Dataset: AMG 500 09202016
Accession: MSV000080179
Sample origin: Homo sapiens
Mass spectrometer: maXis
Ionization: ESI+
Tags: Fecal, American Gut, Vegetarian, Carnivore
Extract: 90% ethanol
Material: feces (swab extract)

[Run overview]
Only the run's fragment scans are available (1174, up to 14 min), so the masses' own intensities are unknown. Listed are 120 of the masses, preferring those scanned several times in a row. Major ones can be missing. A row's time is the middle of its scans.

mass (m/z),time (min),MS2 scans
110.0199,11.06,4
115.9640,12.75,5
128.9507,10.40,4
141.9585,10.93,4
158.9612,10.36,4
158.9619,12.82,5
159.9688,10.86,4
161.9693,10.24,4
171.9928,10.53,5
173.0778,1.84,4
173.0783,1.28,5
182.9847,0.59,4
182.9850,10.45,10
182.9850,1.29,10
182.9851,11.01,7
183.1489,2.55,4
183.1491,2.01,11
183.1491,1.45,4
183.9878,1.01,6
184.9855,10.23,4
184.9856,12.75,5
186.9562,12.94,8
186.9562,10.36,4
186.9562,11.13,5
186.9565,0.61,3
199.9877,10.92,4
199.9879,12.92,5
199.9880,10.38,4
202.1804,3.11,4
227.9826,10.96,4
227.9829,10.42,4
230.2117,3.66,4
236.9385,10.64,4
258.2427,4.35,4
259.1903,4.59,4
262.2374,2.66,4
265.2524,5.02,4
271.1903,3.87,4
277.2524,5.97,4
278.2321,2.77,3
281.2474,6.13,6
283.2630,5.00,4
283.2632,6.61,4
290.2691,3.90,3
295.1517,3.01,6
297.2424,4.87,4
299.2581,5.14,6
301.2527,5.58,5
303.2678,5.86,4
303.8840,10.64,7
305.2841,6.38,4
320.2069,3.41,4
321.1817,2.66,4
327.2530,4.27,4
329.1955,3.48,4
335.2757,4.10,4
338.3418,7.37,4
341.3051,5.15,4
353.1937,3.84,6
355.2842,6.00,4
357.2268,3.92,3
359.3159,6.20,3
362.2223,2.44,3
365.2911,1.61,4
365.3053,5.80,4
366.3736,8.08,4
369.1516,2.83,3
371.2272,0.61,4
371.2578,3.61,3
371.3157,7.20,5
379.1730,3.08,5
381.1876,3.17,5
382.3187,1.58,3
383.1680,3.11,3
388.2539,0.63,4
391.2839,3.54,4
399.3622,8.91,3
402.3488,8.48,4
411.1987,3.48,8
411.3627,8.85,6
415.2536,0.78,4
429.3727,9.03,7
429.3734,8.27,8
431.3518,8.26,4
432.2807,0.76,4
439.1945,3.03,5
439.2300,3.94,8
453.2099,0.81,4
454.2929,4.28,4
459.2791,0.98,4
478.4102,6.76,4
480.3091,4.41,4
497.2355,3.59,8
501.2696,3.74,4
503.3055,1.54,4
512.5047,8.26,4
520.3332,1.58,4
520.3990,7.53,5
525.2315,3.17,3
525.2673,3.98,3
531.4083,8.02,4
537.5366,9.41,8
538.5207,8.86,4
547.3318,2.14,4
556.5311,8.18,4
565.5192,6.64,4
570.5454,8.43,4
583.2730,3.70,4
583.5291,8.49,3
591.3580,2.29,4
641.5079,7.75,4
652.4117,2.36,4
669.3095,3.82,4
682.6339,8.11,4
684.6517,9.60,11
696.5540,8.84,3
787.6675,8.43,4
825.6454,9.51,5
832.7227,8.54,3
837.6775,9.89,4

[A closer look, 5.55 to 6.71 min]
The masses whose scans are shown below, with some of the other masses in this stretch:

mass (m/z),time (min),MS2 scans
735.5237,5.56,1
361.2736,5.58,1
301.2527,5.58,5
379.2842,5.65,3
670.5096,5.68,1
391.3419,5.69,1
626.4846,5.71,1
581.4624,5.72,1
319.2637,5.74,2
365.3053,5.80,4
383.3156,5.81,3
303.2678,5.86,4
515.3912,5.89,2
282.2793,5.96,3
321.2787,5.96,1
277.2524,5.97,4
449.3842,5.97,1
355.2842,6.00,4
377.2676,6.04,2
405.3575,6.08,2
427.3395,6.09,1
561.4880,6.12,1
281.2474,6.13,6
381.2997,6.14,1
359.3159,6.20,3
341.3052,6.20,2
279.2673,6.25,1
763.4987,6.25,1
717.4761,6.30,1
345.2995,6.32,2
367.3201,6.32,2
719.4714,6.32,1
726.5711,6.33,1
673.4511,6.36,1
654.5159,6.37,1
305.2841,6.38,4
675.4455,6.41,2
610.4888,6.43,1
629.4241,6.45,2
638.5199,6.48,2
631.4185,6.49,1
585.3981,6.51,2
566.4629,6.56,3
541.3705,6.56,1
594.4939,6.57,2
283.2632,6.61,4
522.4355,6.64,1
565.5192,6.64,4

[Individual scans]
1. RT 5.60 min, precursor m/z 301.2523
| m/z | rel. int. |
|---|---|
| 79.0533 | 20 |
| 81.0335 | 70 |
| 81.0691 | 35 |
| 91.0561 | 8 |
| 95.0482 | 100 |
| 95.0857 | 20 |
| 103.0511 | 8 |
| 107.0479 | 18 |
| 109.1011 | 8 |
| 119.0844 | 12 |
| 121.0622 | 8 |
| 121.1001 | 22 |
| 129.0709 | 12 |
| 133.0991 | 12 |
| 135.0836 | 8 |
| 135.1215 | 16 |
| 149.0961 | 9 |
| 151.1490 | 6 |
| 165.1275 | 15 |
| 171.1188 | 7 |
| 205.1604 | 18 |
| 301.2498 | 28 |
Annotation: Best ion formula, uncertain: C21H33O+. This scan alone may not settle the call. Confidence 0.80.
Peaks:
301.2498 C21H33O+ precursor
165.1275 C11H17O+
149.0961 C10H13O+
121.1001 C9H13+
119.0844 C9H11+
109.1011 C8H13+
95.0857 C7H11+
95.0482 C6H7O+
81.0691 C6H9+
81.0335 C5H5O+
79.0533 C6H7+
Structure candidates for C21H32O [M+H]+, most likely first:
2-[(1E,8Z,11Z)-heptadeca-1,8,11-trienyl]furan, CCCCCC=CCC=CCCCCCC=Cc1ccco1 10%
none of these 90%

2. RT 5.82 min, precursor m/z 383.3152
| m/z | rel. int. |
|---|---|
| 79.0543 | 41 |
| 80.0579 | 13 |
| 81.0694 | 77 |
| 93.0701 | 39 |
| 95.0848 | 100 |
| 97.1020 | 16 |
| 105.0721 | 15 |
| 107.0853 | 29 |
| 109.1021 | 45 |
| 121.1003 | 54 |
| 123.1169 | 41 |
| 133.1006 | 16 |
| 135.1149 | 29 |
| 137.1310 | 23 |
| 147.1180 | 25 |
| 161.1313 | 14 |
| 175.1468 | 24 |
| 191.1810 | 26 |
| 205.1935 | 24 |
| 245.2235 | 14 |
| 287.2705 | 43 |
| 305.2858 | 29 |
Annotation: The ion is C23H43O4+. This scan alone may not settle the call. Confidence 0.96.
Peaks:
161.1313 C12H17+
133.1006 C10H13+
123.1169 C9H15+
121.1003 C9H13+
107.0853 C8H11+
97.1020 C7H13+
95.0848 C7H11+
93.0701 C7H9+
81.0694 C6H9+
79.0543 C6H7+
Structure candidates for C23H42O4 [M+H]+, most likely first:
[(E,2S)-2-hydroxy-4-oxohenicos-12-enyl] acetate, CCCCCCCCC=CCCCCCCCC(=O)CC(O)COC(C)=O 9%
none of these 91%

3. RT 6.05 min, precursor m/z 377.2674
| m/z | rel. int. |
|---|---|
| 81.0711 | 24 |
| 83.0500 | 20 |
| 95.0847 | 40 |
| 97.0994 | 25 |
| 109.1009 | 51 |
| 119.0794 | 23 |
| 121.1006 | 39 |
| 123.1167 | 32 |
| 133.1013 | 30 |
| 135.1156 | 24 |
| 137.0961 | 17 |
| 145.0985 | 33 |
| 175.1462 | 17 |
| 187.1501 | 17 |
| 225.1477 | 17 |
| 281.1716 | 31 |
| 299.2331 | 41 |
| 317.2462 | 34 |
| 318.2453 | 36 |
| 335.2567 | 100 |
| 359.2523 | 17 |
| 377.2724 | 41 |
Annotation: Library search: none. No formula scored well. Losses from the precursor: C2H2O to 335.2567, C2H4O2 to 317.2462. By mass alone: 137.0961 C9H13O+, 133.1013 C10H13+, 123.1167 C9H15+, 121.1006 C9H13+, 109.1009 C8H13+.

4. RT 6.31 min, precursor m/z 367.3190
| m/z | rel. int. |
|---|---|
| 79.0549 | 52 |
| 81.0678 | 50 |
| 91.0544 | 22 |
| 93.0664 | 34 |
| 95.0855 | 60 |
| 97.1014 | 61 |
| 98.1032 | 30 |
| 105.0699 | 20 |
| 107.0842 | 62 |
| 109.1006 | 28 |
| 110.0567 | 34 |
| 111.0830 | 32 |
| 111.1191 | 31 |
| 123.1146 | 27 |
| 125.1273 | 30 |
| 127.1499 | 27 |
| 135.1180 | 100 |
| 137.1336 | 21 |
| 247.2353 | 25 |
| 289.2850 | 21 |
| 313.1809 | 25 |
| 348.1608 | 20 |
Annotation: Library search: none. No formula scored well. By mass alone: 109.1006 C8H13+, 105.0699 C8H9+, 97.1014 C7H13+, 95.0855 C7H11+, 91.0544 C7H7+.

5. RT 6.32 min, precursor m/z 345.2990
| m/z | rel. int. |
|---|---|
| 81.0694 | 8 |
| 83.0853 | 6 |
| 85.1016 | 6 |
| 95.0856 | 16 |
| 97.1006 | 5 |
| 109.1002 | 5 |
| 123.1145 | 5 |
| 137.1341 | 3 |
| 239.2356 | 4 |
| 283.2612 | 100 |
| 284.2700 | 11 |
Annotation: The ion is C20H41O4+. This scan alone may not settle the call.

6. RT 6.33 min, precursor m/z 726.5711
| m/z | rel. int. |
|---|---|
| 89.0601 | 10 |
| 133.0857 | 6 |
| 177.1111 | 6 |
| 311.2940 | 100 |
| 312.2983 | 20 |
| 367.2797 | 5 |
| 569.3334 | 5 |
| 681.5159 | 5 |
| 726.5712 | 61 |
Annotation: [M+NH4]+ of C38H76O11; a weak lead is CCCCCCCCCCCCCCCCCC(=O)OCCOCCOCCOCCOCCOCCOCCOCCOCCOCC or something close to it. Confidence 0.69.
Peaks:
726.5712 C38H80NO11+ precursor
681.5159 C36H73O11+ (loss of C2H7N)
311.2940 C20H39O2+

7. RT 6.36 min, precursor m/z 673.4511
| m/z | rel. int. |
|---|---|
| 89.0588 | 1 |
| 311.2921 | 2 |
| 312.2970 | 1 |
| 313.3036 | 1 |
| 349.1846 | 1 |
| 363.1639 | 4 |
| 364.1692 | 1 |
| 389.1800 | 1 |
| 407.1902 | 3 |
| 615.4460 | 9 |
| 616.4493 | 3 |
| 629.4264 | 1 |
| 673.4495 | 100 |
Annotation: Likely CCCCCCCCCCCCCCCCCC(=O)OCCOCCOCCOCCOCCOCCOCCOCC(=O)O or a close isomer (C34H66O11, [M+Na]+). Confidence 0.74.
Peaks:
673.4495 C34H66NaO11+ precursor
615.4460 C34H63O9+
407.1902 C18H31O10+
363.1639 C16H27O9+
349.1846 C16H29O8+
89.0588 C4H9O2+

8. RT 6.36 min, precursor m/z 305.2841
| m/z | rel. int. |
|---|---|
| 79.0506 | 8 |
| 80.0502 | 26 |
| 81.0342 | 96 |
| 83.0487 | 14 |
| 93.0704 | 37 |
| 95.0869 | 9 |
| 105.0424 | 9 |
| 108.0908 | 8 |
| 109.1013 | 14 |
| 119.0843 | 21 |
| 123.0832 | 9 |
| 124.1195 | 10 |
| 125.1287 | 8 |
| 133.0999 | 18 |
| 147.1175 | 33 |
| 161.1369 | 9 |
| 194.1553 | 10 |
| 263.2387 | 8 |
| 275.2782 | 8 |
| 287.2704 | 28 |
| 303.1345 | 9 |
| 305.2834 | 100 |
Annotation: Best ion formula, uncertain: C21H37O+. Confidence 0.90.
Peaks:
305.2834 C21H37O+ precursor
147.1175 C11H15+
109.1013 C8H13+
93.0704 C7H9+
83.0487 C5H7O+
81.0342 C5H5O+
Structure candidates for C21H36O [M+H]+, most likely first:
9S,10R-Epoxy-1,3Z,6Z-heneicosatriene, C=CC=CCC=CCC1OC1CCCCCCCCCCC 14%
17alpha-hydroxy-C21-steroid, CCC1(O)CCC2C3CCC4CCCCC4(C)C3CCC21C 8%
1-cyclopenta-2,4-dien-1-ylidenehexadecan-1-ol, CCCCCCCCCCCCCCCC(O)=C1C=CC=C1 5%
none of these 73%

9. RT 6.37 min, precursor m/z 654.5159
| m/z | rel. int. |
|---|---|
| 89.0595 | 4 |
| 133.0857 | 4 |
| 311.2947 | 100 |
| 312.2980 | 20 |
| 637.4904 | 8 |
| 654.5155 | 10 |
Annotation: Likely CCCCCCCCCCCCCCCCCC(=O)OCCOCCOCCOCCOCCOCCOCCOCCO or a close isomer (C34H68O10, [M+NH4]+). Confidence 0.73. Likely class: Fatty Acyls.
Peaks:
654.5155 C34H72NO10+ precursor
311.2947 C20H39O2+

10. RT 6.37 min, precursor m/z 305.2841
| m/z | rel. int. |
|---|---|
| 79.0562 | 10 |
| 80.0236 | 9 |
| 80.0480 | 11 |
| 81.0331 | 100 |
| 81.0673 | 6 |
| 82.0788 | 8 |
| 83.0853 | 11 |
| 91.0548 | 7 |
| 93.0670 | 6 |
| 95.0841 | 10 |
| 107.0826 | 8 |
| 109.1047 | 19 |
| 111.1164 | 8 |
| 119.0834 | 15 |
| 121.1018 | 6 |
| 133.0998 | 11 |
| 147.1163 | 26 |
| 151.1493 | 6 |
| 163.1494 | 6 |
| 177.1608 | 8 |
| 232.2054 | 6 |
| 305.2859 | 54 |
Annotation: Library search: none. Candidate ion formulas, none certain: C21H37O+ 0.36. By mass alone: 147.1163 C11H15+, 111.1164 C8H15+, 83.0853 C6H11+, 81.0331 C5H5O+.

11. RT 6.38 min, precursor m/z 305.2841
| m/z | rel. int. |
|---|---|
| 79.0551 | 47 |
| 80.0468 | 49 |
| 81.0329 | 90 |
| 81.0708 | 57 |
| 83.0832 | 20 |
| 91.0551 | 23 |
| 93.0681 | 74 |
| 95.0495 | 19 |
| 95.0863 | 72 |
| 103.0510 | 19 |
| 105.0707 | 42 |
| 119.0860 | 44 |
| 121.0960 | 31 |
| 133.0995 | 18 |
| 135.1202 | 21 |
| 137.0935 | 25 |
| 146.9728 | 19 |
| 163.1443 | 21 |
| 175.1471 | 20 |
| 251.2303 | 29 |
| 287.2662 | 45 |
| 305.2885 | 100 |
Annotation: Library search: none. No formula scored well. By mass alone: 95.0495 C6H7O+.

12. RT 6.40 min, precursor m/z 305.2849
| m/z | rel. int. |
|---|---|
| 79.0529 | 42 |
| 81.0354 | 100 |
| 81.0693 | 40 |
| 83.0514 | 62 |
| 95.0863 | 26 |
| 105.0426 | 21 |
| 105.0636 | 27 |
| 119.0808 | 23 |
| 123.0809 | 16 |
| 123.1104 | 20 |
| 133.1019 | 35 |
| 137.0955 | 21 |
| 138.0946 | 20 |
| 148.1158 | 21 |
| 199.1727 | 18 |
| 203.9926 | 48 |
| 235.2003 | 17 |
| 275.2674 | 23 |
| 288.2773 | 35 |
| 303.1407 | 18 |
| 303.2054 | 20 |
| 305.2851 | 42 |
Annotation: Best ion formula, uncertain: C21H37O+. This scan alone may not settle the call.

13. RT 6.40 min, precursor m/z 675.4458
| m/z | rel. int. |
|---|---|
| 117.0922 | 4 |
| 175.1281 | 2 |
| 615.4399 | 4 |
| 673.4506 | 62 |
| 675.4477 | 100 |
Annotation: Appears at about the same time as scan 9, and the two masses fit one molecule, C34H68O10, as [M+NH4]+ there and [M+K]+ here. That would make the ion C34H68KO10+.

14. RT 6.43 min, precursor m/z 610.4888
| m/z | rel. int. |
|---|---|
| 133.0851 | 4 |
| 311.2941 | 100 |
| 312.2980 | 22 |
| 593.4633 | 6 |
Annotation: [M+NH4]+ of C32H64O9; a weak lead is CCCCCCCCCCCCCCCCCC(=O)OCCOCCOCCOCCOCCOCCOCCO or something close to it. Confidence 0.58. Likely class: Fatty Acyls.
Peaks:
593.4633 C32H65O9+ (loss of NH3)
311.2941 C20H39O2+

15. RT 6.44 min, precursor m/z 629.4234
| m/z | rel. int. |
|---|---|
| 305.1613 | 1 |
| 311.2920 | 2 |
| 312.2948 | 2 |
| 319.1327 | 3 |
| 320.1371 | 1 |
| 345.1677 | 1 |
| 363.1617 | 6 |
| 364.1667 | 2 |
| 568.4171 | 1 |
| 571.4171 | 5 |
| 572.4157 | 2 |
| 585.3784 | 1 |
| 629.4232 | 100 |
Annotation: [M+Na]+ of C32H62O10; a weak lead is CCCCCCCCCCCCCCCCCC(=O)OCCOCCOCCOCCOCCOCCOCC(=O)O or something close to it.

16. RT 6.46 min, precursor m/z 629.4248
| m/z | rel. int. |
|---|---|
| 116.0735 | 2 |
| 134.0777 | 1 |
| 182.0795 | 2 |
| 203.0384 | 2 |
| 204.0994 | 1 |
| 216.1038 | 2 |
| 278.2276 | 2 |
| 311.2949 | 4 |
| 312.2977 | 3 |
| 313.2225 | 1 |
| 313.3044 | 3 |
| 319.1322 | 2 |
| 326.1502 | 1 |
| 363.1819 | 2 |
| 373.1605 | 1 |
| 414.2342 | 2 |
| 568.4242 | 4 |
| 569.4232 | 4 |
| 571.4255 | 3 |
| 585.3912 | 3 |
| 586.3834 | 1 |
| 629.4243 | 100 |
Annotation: The ion is C32H62NaO10+. This scan alone may not settle the call.

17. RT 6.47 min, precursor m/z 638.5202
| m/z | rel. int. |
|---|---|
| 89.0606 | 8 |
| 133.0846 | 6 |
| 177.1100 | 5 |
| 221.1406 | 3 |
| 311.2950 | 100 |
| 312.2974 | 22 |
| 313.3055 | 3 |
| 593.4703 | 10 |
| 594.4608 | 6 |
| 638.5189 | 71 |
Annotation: Best ion formula, uncertain: C34H72NO9+. This scan alone may not settle the call. Confidence 0.78.
Peaks:
638.5189 C34H72NO9+ precursor
311.2950 C20H39O2+

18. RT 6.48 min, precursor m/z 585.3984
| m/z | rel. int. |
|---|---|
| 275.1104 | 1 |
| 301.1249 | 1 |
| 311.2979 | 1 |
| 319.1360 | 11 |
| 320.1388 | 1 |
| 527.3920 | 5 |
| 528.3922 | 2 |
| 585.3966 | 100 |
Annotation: Likely CCCCCCCCCCCCCCCCCC(=O)OCCOCCOCCOCCOCCOCC(=O)O or a close isomer (C30H58O9, [M+Na]+). Confidence 0.71. Likely class: Carboxylic acids and derivatives.
Peaks:
585.3966 C30H58NaO9+ precursor
319.1360 C12H24NaO8+
301.1249 C12H22NaO7+
275.1104 C10H20NaO7+

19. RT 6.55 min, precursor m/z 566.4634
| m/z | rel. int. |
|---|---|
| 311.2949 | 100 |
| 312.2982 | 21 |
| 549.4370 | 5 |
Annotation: Likely CCCCCCCCCCCCCCCCCC(=O)OCCOCCOCCOCCOCCOCCO or a close isomer (C30H60O8, [M+NH4]+). Confidence 0.72. Likely class: Fatty Acyls.
Peaks:
549.4370 C30H61O8+ (loss of NH3)
311.2949 C20H39O2+

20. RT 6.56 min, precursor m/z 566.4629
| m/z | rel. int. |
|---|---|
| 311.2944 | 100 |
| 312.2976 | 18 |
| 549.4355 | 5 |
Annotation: Likely CCCCCCCCCCCCCCCCCC(=O)OCCOCCOCCOCCOCCOCCO or a close isomer (C30H60O8, [M+NH4]+). Confidence 0.72. Likely class: Fatty Acyls.
Peaks:
549.4355 C30H61O8+ (loss of NH3)
311.2944 C20H39O2+

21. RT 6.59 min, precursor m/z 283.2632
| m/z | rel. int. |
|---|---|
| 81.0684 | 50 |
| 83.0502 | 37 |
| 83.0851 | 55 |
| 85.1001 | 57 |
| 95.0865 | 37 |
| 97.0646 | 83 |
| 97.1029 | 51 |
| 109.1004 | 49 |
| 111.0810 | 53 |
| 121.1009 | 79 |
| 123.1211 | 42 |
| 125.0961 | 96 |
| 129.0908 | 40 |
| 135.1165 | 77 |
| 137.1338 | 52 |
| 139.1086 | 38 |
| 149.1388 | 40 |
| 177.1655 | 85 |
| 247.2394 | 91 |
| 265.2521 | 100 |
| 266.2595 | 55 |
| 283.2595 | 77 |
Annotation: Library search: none. No formula scored well. Losses from the precursor: H2O to 265.2521. By mass alone: 129.0908 C7H13O2+, 125.0961 C8H13O+, 97.0646 C6H9O+, 83.0851 C6H11+.

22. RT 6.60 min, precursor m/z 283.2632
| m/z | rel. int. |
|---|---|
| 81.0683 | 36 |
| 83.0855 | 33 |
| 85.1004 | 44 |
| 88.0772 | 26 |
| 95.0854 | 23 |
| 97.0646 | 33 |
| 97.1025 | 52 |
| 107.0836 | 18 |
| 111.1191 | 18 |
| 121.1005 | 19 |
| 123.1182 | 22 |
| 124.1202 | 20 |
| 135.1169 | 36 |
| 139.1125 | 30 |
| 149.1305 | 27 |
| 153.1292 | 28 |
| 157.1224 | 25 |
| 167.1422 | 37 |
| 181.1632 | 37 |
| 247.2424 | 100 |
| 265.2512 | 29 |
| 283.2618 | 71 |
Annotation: The ion is C18H35O2+. Possibly formed in the source.

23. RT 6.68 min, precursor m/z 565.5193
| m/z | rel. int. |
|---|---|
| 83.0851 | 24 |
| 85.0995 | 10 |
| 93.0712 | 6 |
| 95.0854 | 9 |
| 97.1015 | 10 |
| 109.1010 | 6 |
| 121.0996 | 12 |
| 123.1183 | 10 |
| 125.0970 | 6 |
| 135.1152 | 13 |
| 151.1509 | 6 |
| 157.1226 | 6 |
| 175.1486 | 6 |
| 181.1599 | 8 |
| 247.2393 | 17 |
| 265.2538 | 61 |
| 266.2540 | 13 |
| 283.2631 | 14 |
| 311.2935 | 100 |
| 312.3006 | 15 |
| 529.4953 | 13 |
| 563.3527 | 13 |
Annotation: The ion is C36H69O4+. This scan alone may not settle the call.

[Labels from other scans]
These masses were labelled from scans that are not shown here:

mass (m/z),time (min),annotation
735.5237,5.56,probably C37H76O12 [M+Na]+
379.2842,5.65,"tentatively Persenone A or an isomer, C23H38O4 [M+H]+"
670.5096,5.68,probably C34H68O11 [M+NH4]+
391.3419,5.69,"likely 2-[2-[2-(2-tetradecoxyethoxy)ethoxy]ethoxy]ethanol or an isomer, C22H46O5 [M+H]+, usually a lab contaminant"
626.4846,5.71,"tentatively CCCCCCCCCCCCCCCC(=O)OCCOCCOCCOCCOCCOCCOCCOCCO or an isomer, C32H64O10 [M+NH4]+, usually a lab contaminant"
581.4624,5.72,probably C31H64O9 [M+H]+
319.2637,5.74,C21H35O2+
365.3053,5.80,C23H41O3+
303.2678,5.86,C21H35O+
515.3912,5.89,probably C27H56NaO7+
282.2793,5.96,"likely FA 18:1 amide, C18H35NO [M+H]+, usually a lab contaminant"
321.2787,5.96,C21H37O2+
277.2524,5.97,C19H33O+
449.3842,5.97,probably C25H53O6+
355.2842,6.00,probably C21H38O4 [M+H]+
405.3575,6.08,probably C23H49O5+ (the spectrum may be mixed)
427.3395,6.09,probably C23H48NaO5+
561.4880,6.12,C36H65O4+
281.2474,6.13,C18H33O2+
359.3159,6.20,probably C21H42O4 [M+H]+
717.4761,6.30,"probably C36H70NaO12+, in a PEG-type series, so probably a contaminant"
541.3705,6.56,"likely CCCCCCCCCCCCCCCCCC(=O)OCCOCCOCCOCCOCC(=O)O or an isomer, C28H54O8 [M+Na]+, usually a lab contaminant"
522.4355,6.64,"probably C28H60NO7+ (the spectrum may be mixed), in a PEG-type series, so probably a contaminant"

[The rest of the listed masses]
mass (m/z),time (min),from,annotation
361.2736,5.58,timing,probably [M+H-H2O]+ of the molecule that gives 379.2842 (tentatively Persenone A or an isomer)
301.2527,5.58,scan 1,tentatively C21H33O+
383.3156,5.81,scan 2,probably C23H43O4+
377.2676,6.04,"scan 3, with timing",probably [M+Na]+ of the molecule that gives 355.2842 (C21H38O4)
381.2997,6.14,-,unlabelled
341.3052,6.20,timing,probably [M+H-H2O]+ of the molecule that gives 359.3159 (C21H42O4)
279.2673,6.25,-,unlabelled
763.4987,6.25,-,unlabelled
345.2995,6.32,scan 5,probably C20H41O4+
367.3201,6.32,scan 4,unlabelled
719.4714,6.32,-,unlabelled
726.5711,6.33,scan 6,"tentatively CCCCCCCCCCCCCCCCCC(=O)OCCOCCOCCOCCOCCOCCOCCOCCOCCOCC or an isomer, C38H76O11 [M+NH4]+, usually a lab contaminant"
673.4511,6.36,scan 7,"likely CCCCCCCCCCCCCCCCCC(=O)OCCOCCOCCOCCOCCOCCOCCOCC(=O)O or an isomer, C34H66O11 [M+Na]+, usually a lab contaminant"
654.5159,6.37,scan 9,"likely CCCCCCCCCCCCCCCCCC(=O)OCCOCCOCCOCCOCCOCCOCCOCCO or an isomer, C34H68O10 [M+NH4]+, usually a lab contaminant"
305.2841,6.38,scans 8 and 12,tentatively C21H37O+
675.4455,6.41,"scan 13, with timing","probably [M+K]+ of the molecule that gives 654.5159 (C34H68O10), usually a lab contaminant"
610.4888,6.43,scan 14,"tentatively CCCCCCCCCCCCCCCCCC(=O)OCCOCCOCCOCCOCCOCCOCCO or an isomer, C32H64O9 [M+NH4]+, usually a lab contaminant"
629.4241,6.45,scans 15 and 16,"tentatively CCCCCCCCCCCCCCCCCC(=O)OCCOCCOCCOCCOCCOCCOCC(=O)O or an isomer, C32H62O10 [M+Na]+, usually a lab contaminant"
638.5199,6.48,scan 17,tentatively C34H72NO9+
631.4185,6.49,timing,"probably [M+K]+ of the molecule that gives 610.4888 (tentatively CCCCCCCCCCCCCCCCCC(=O)OCCOCCOCCOCCOCCOCCOCCO or an isomer), usually a lab contaminant"
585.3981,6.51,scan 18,"likely CCCCCCCCCCCCCCCCCC(=O)OCCOCCOCCOCCOCCOCC(=O)O or an isomer, C30H58O9 [M+Na]+, usually a lab contaminant"
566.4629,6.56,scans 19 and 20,"likely CCCCCCCCCCCCCCCCCC(=O)OCCOCCOCCOCCOCCOCCO or an isomer, C30H60O8 [M+NH4]+, usually a lab contaminant"
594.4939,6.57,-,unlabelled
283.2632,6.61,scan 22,probably C18H35O2+
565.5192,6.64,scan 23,probably C36H69O4+

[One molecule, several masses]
- At 5.65 min, 2 masses probably come from one molecule, tentatively Persenone A or an isomer (C23H38O4): 379.2842 [M+H]+ and 361.2736 [M+H-H2O]+.
- At 6.00 min, 2 masses probably come from one molecule, C21H38O4: 355.2842 [M+H]+ and 377.2676 [M+Na]+.
- At 6.20 min, 2 masses probably come from one molecule, C21H42O4: 359.3159 [M+H]+ and 341.3052 [M+H-H2O]+.
- At 6.37 min, 2 masses probably come from one molecule, likely CCCCCCCCCCCCCCCCCC(=O)OCCOCCOCCOCCOCCOCCOCCOCCO or an isomer (C34H68O10), usually a lab contaminant: 654.5159 [M+NH4]+ and 675.4455 [M+K]+.
- At 6.43 min, 2 masses probably come from one molecule, tentatively CCCCCCCCCCCCCCCCCC(=O)OCCOCCOCCOCCOCCOCCOCCO or an isomer (C32H64O9), usually a lab contaminant: 610.4888 [M+NH4]+ and 631.4185 [M+K]+.